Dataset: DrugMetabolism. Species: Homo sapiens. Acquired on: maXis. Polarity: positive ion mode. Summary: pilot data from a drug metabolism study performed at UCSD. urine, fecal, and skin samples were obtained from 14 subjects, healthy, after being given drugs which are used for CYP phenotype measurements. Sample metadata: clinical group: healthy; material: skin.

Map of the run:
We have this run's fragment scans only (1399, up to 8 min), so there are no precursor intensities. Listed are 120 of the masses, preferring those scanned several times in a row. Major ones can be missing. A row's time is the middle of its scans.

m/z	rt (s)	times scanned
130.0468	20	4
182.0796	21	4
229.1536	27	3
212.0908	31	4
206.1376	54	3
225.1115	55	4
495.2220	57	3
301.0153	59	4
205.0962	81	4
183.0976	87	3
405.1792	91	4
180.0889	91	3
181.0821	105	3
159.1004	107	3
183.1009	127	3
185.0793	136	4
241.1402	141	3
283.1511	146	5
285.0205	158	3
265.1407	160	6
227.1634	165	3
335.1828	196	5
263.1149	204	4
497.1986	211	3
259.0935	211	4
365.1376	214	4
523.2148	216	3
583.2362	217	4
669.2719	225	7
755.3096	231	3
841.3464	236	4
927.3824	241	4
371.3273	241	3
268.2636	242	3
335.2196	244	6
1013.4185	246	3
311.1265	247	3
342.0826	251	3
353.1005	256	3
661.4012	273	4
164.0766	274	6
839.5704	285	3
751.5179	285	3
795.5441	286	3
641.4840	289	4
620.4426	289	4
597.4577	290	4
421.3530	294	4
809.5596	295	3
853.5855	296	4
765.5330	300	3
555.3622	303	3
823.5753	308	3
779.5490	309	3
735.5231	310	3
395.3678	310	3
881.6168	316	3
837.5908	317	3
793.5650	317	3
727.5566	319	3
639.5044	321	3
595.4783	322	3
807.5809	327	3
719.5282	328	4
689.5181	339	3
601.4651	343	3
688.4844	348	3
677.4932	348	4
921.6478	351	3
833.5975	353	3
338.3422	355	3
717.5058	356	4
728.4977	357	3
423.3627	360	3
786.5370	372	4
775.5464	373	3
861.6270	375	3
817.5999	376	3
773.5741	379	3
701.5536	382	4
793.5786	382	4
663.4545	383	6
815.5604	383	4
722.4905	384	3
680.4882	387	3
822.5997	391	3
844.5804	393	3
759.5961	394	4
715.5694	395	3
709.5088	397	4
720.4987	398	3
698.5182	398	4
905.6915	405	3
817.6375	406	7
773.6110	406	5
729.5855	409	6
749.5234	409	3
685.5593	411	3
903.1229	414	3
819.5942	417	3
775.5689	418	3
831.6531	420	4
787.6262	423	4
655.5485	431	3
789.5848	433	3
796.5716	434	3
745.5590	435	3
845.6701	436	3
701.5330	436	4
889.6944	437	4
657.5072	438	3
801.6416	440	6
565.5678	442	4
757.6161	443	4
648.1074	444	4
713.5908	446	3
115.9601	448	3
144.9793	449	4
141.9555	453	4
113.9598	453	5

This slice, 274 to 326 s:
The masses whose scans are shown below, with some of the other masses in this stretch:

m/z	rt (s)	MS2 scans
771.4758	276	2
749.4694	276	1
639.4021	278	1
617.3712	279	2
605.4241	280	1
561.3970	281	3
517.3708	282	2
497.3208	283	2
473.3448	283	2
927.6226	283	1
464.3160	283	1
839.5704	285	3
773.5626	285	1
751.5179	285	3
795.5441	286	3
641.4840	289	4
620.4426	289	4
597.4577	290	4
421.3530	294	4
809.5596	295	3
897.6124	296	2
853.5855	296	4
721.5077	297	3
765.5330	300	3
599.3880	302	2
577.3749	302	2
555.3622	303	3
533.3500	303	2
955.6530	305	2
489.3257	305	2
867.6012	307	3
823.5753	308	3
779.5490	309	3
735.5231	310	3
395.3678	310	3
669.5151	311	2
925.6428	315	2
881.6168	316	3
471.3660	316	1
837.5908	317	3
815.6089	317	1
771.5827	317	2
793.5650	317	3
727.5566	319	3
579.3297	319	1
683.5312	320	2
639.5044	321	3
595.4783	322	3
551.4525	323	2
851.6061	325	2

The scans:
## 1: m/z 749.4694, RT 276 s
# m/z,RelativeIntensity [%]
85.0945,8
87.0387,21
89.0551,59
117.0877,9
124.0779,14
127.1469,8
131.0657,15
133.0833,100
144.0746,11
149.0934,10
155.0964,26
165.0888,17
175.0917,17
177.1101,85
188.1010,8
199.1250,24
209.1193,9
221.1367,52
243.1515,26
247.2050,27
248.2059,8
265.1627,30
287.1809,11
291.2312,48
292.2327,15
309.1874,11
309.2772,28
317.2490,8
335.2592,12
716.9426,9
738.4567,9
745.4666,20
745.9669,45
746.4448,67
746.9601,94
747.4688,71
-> By mass alone: 144.0746 C5H10N3O2+, 127.1469 C9H19+. Formula: undetermined. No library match.

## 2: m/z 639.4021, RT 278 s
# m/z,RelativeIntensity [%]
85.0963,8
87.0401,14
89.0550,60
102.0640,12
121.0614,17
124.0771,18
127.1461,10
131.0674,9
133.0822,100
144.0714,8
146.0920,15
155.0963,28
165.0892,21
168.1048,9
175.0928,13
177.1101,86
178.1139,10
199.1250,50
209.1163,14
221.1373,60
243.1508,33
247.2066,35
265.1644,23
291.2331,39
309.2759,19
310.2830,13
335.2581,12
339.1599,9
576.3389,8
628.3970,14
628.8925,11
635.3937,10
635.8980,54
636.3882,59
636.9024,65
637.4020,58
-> By mass alone: 127.1461 C9H19+. Formula: undetermined. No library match.

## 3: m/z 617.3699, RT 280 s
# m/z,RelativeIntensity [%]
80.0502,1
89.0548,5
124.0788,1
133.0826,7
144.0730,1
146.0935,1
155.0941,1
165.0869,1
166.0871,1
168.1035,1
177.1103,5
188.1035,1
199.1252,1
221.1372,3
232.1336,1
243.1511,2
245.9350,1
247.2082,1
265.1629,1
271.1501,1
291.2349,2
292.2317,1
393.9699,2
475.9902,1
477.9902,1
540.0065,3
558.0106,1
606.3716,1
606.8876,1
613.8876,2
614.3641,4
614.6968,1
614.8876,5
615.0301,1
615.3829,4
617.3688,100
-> Best ion formula, uncertain: C28H57O14+. A better scan would help confirm this.

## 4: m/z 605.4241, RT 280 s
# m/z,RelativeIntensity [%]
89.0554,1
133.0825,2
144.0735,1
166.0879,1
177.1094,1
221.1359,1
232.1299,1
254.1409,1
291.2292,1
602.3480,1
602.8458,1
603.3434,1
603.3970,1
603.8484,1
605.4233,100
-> Best ion formula, uncertain: C30H62NaO10+. This ion alone may not settle the call.

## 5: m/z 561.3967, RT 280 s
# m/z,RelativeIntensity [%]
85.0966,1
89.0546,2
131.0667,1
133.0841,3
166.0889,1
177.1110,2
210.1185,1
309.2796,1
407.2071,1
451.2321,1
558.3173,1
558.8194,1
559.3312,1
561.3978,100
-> [M+Na]+ of C28H58O9; a weak lead is Octaethylene glycol monododecyl ether, CCCCCCCCCCCCOCCOCCOCCOCCOCCOCCOCCOCCO or something close to it.

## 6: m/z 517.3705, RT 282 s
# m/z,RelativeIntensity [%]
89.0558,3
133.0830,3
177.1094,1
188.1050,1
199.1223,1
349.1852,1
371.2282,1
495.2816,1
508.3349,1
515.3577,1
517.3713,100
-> Best ion formula, uncertain: C26H54NaO8+. A better scan would help confirm this.

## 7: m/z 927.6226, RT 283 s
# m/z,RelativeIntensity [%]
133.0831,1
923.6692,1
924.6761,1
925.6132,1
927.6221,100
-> Best ion formula, uncertain: C46H93N2O12P2+. This ion alone may not settle the call.

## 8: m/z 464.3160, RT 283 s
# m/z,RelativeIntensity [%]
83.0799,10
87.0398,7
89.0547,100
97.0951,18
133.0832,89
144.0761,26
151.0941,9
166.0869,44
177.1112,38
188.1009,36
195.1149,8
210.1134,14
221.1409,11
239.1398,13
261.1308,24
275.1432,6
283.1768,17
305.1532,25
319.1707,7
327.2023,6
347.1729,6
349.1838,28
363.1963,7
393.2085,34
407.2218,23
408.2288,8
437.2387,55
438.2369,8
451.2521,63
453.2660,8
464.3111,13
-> Best ion formula, uncertain: C23H47NO6P+. A better scan would help confirm this. Some main peaks are unassigned, so the spectrum may be mixed.

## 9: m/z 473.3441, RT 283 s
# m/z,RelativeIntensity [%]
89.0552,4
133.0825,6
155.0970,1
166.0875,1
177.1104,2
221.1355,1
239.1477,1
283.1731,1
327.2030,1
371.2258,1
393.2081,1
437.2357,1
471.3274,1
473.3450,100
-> Best ion formula, uncertain: C24H50NaO7+.

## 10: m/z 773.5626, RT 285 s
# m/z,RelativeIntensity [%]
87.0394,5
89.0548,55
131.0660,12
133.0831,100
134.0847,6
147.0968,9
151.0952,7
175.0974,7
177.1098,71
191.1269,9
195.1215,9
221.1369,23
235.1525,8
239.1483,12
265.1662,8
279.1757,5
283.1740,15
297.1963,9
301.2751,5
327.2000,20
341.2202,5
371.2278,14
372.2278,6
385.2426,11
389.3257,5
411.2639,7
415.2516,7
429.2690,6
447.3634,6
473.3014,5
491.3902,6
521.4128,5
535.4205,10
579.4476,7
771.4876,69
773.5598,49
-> C39H81O14+; most likely C39H80O14 as [M+H]+. No structure assigned.

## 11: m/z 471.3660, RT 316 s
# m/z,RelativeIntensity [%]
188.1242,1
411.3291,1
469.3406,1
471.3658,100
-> Best ion formula, uncertain: C27H51O6+. This ion alone may not settle the call.

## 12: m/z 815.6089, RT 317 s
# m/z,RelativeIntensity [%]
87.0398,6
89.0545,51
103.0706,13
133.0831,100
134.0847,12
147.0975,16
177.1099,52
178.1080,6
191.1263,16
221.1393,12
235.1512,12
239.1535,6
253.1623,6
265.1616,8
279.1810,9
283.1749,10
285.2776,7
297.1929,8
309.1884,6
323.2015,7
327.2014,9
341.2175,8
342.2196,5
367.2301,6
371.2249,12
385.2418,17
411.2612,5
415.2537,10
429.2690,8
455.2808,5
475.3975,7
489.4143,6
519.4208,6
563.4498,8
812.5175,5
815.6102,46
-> Best ion formula, uncertain: C42H87O14+. Some main peaks are unassigned, so the spectrum may be mixed.

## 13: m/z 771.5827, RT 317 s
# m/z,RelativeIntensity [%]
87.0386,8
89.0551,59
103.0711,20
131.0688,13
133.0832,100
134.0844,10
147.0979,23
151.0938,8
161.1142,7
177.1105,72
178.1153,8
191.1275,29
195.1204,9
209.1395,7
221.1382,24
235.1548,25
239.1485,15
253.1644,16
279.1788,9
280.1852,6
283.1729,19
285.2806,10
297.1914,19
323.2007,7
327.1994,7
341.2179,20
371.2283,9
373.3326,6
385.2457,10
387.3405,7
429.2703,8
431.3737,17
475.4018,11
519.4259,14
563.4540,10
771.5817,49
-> Best ion formula, uncertain: C40H83O13+. Class: Organooxygen compounds.
Assigned peaks: 771.5817: C40H83O13+ (precursor); 563.4540: C31H63O8+; 519.4259: C29H59O7+; 475.4018: C27H55O6+; 431.3737: C25H51O5+; 429.2703: C19H41O10+; 373.3326: C22H45O4+; 371.2283: C16H35O9+; 341.2179: C15H33O8+; 327.1994: C14H31O8+; 323.2007: C22H27O2+; 297.1914: C13H29O7+; 283.1729: C12H27O7+; 279.1788: C13H27O6+; 253.1644: C11H25O6+; 239.1485: C10H23O6+; 235.1548: C11H23O5+; 221.1382: C10H21O5+; 209.1395: C9H21O5+; 195.1204: C8H19O5+; 191.1275: C9H19O4+; 177.1105: C8H17O4+; 131.0688: C6H11O3+

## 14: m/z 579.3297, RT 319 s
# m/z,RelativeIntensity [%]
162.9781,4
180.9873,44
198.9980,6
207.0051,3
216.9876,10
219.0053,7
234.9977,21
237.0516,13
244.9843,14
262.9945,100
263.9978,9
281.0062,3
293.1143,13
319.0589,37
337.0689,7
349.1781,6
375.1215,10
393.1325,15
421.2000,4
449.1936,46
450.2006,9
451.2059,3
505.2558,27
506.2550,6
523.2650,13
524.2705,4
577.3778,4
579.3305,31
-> Best ion formula, uncertain: C28H52O10P+.
Assigned peaks: 579.3305: C28H52O10P+ (precursor); 523.2650: C24H44O10P+; 505.2558: C24H42O9P+; 449.1936: C20H34O9P+; 393.1325: C16H26O9P+; 349.1781: C16H30O6P+; 337.0689: C12H18O9P+; 244.9843: C8H6O7P+; 234.9977: C7H8O7P+; 216.9876: C7H6O6P+; 198.9980: C4H8O7P+; 180.9873: C4H6O6P+; 162.9781: C4H4O5P+

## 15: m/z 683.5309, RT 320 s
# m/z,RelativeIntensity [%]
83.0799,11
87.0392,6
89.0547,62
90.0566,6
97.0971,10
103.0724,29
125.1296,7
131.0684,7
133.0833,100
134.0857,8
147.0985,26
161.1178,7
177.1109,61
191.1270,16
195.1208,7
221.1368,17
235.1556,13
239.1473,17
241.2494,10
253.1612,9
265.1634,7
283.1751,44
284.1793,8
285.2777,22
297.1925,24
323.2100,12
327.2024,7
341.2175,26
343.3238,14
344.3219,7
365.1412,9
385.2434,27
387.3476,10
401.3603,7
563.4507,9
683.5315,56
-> Best ion formula, uncertain: C36H75O11+.

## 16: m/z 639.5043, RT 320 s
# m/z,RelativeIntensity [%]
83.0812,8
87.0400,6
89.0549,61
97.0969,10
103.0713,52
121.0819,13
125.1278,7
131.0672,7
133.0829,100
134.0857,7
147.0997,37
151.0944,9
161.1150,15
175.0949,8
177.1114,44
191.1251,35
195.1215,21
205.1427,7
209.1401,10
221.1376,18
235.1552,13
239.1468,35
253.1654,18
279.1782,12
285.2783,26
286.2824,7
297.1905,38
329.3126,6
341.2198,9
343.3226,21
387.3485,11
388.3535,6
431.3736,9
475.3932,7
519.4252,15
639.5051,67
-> C34H71O10+; most likely C34H70O10 as [M+H]+. No structure assigned. Class: Organooxygen compounds.
Assigned peaks: 639.5051: C34H71O10+ (precursor); 519.4252: C29H59O7+; 475.3932: C27H55O6+; 431.3736: C25H51O5+; 387.3485: C23H47O4+; 343.3226: C21H43O3+; 297.1905: C13H29O7+; 285.2783: C18H37O2+; 279.1782: C13H27O6+; 253.1654: C11H25O6+; 239.1468: C10H23O6+; 235.1552: C11H23O5+; 205.1427: C10H21O4+; 195.1215: C8H19O5+; 191.1251: C9H19O4+; 175.0949: C8H15O4+; 161.1150: C8H17O3+; 151.0944: C6H15O4+; 147.0997: C7H15O3+
Possible structures for C34H70O10 [M+H]+ (probability): CCCCCCCCCCCCOCC(C)OCC(C)OCC(C)OCC(C)OCCOCCOCCOCCOCCO (0.21); something else (0.79)

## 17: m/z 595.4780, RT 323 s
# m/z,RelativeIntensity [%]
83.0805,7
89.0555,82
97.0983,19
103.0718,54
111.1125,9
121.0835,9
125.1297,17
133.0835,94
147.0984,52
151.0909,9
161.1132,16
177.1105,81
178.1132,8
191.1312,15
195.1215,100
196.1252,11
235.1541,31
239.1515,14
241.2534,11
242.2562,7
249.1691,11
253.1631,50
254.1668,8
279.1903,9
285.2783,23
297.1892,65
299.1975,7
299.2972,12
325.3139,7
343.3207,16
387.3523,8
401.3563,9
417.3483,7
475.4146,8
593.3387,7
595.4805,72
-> Best ion formula, uncertain: C32H67O9+.
Assigned peaks: 595.4805: C32H67O9+ (precursor); 475.4146: C31H55O3+; 343.3207: C21H43O3+; 299.1975: C20H27O2+; 297.1892: C13H29O7+; 285.2783: C18H37O2+; 253.1631: C11H25O6+; 249.1691: C12H25O5+; 241.2534: C16H33O+; 235.1541: C11H23O5+; 195.1215: C8H19O5+

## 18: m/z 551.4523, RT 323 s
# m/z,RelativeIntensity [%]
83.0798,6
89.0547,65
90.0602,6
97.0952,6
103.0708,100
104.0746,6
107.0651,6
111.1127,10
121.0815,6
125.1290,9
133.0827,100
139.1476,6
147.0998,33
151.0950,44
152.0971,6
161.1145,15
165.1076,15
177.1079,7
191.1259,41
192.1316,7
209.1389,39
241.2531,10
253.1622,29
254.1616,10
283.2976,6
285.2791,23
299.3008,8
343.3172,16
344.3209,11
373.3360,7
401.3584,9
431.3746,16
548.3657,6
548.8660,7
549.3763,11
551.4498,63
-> C30H63O8+; most likely C30H62O8 as [M+H]+. No structure assigned.

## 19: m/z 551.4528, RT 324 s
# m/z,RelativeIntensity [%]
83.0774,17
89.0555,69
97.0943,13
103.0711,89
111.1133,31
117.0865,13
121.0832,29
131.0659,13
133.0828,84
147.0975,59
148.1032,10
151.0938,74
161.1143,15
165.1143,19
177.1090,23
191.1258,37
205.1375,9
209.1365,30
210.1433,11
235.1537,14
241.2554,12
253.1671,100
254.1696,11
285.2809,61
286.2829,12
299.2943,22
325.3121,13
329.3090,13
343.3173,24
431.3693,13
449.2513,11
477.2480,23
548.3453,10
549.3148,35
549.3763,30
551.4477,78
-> C30H63O8+; most likely C30H62O8 as [M+H]+. No structure assigned.

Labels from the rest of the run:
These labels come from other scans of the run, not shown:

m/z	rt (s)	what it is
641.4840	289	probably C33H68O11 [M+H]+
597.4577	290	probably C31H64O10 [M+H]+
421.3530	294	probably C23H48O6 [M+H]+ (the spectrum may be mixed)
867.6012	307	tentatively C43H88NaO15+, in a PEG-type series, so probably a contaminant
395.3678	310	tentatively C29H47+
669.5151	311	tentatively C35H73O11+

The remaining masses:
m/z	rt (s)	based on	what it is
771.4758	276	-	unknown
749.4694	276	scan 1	unknown
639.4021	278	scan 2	unknown
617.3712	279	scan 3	tentatively C28H57O14+, in a PEG-type series, so probably a contaminant
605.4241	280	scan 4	tentatively C30H62NaO10+
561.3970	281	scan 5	tentatively Octaethylene glycol monododecyl ether or an isomer, C28H58O9 [M+Na]+, usually a lab contaminant
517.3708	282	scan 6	tentatively C26H54NaO8+
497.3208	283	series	likely an ethoxylated polymer, in a series 44.026 Da apart in neutral mass
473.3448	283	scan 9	tentatively C24H50NaO7+
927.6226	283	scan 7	tentatively C46H93N2O12P2+
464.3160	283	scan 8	tentatively C23H47NO6P+ (the spectrum may be mixed)
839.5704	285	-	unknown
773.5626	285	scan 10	probably C39H80O14 [M+H]+
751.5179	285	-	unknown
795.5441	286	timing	probably [M+Na]+ of the molecule that gives 773.5626 (C39H80O14)
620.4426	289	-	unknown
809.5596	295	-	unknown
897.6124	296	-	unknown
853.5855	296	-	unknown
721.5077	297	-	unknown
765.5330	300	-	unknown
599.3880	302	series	likely an ethoxylated polymer, in a series 44.026 Da apart in neutral mass
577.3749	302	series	likely an ethoxylated polymer, in a series 44.026 Da apart in neutral mass
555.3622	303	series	likely an ethoxylated polymer, in a series 44.026 Da apart in neutral mass
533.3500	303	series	likely an ethoxylated polymer, in a series 44.026 Da apart in neutral mass
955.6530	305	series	likely an ethoxylated polymer, in a series 44.026 Da apart in neutral mass
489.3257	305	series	likely an ethoxylated polymer, in a series 44.026 Da apart in neutral mass
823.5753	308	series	likely an ethoxylated polymer, in a series 44.026 Da apart in neutral mass
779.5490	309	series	likely an ethoxylated polymer, in a series 44.026 Da apart in neutral mass
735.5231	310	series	likely an ethoxylated polymer, in a series 44.026 Da apart in neutral mass
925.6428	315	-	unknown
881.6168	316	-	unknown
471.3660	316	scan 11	tentatively C27H51O6+
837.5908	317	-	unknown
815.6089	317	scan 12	tentatively C42H87O14+ (the spectrum may be mixed)
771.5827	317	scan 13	tentatively C40H83O13+
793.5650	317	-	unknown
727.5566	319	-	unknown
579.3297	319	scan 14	tentatively C28H52O10P+
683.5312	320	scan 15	tentatively C36H75O11+
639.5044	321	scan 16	probably C34H70O10 [M+H]+
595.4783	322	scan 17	tentatively C32H67O9+
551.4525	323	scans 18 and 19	probably C30H62O8 [M+H]+
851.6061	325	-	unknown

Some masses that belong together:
- At 285 s, 2 masses probably come from one molecule, C39H80O14: 773.5626 [M+H]+ and 795.5441 [M+Na]+.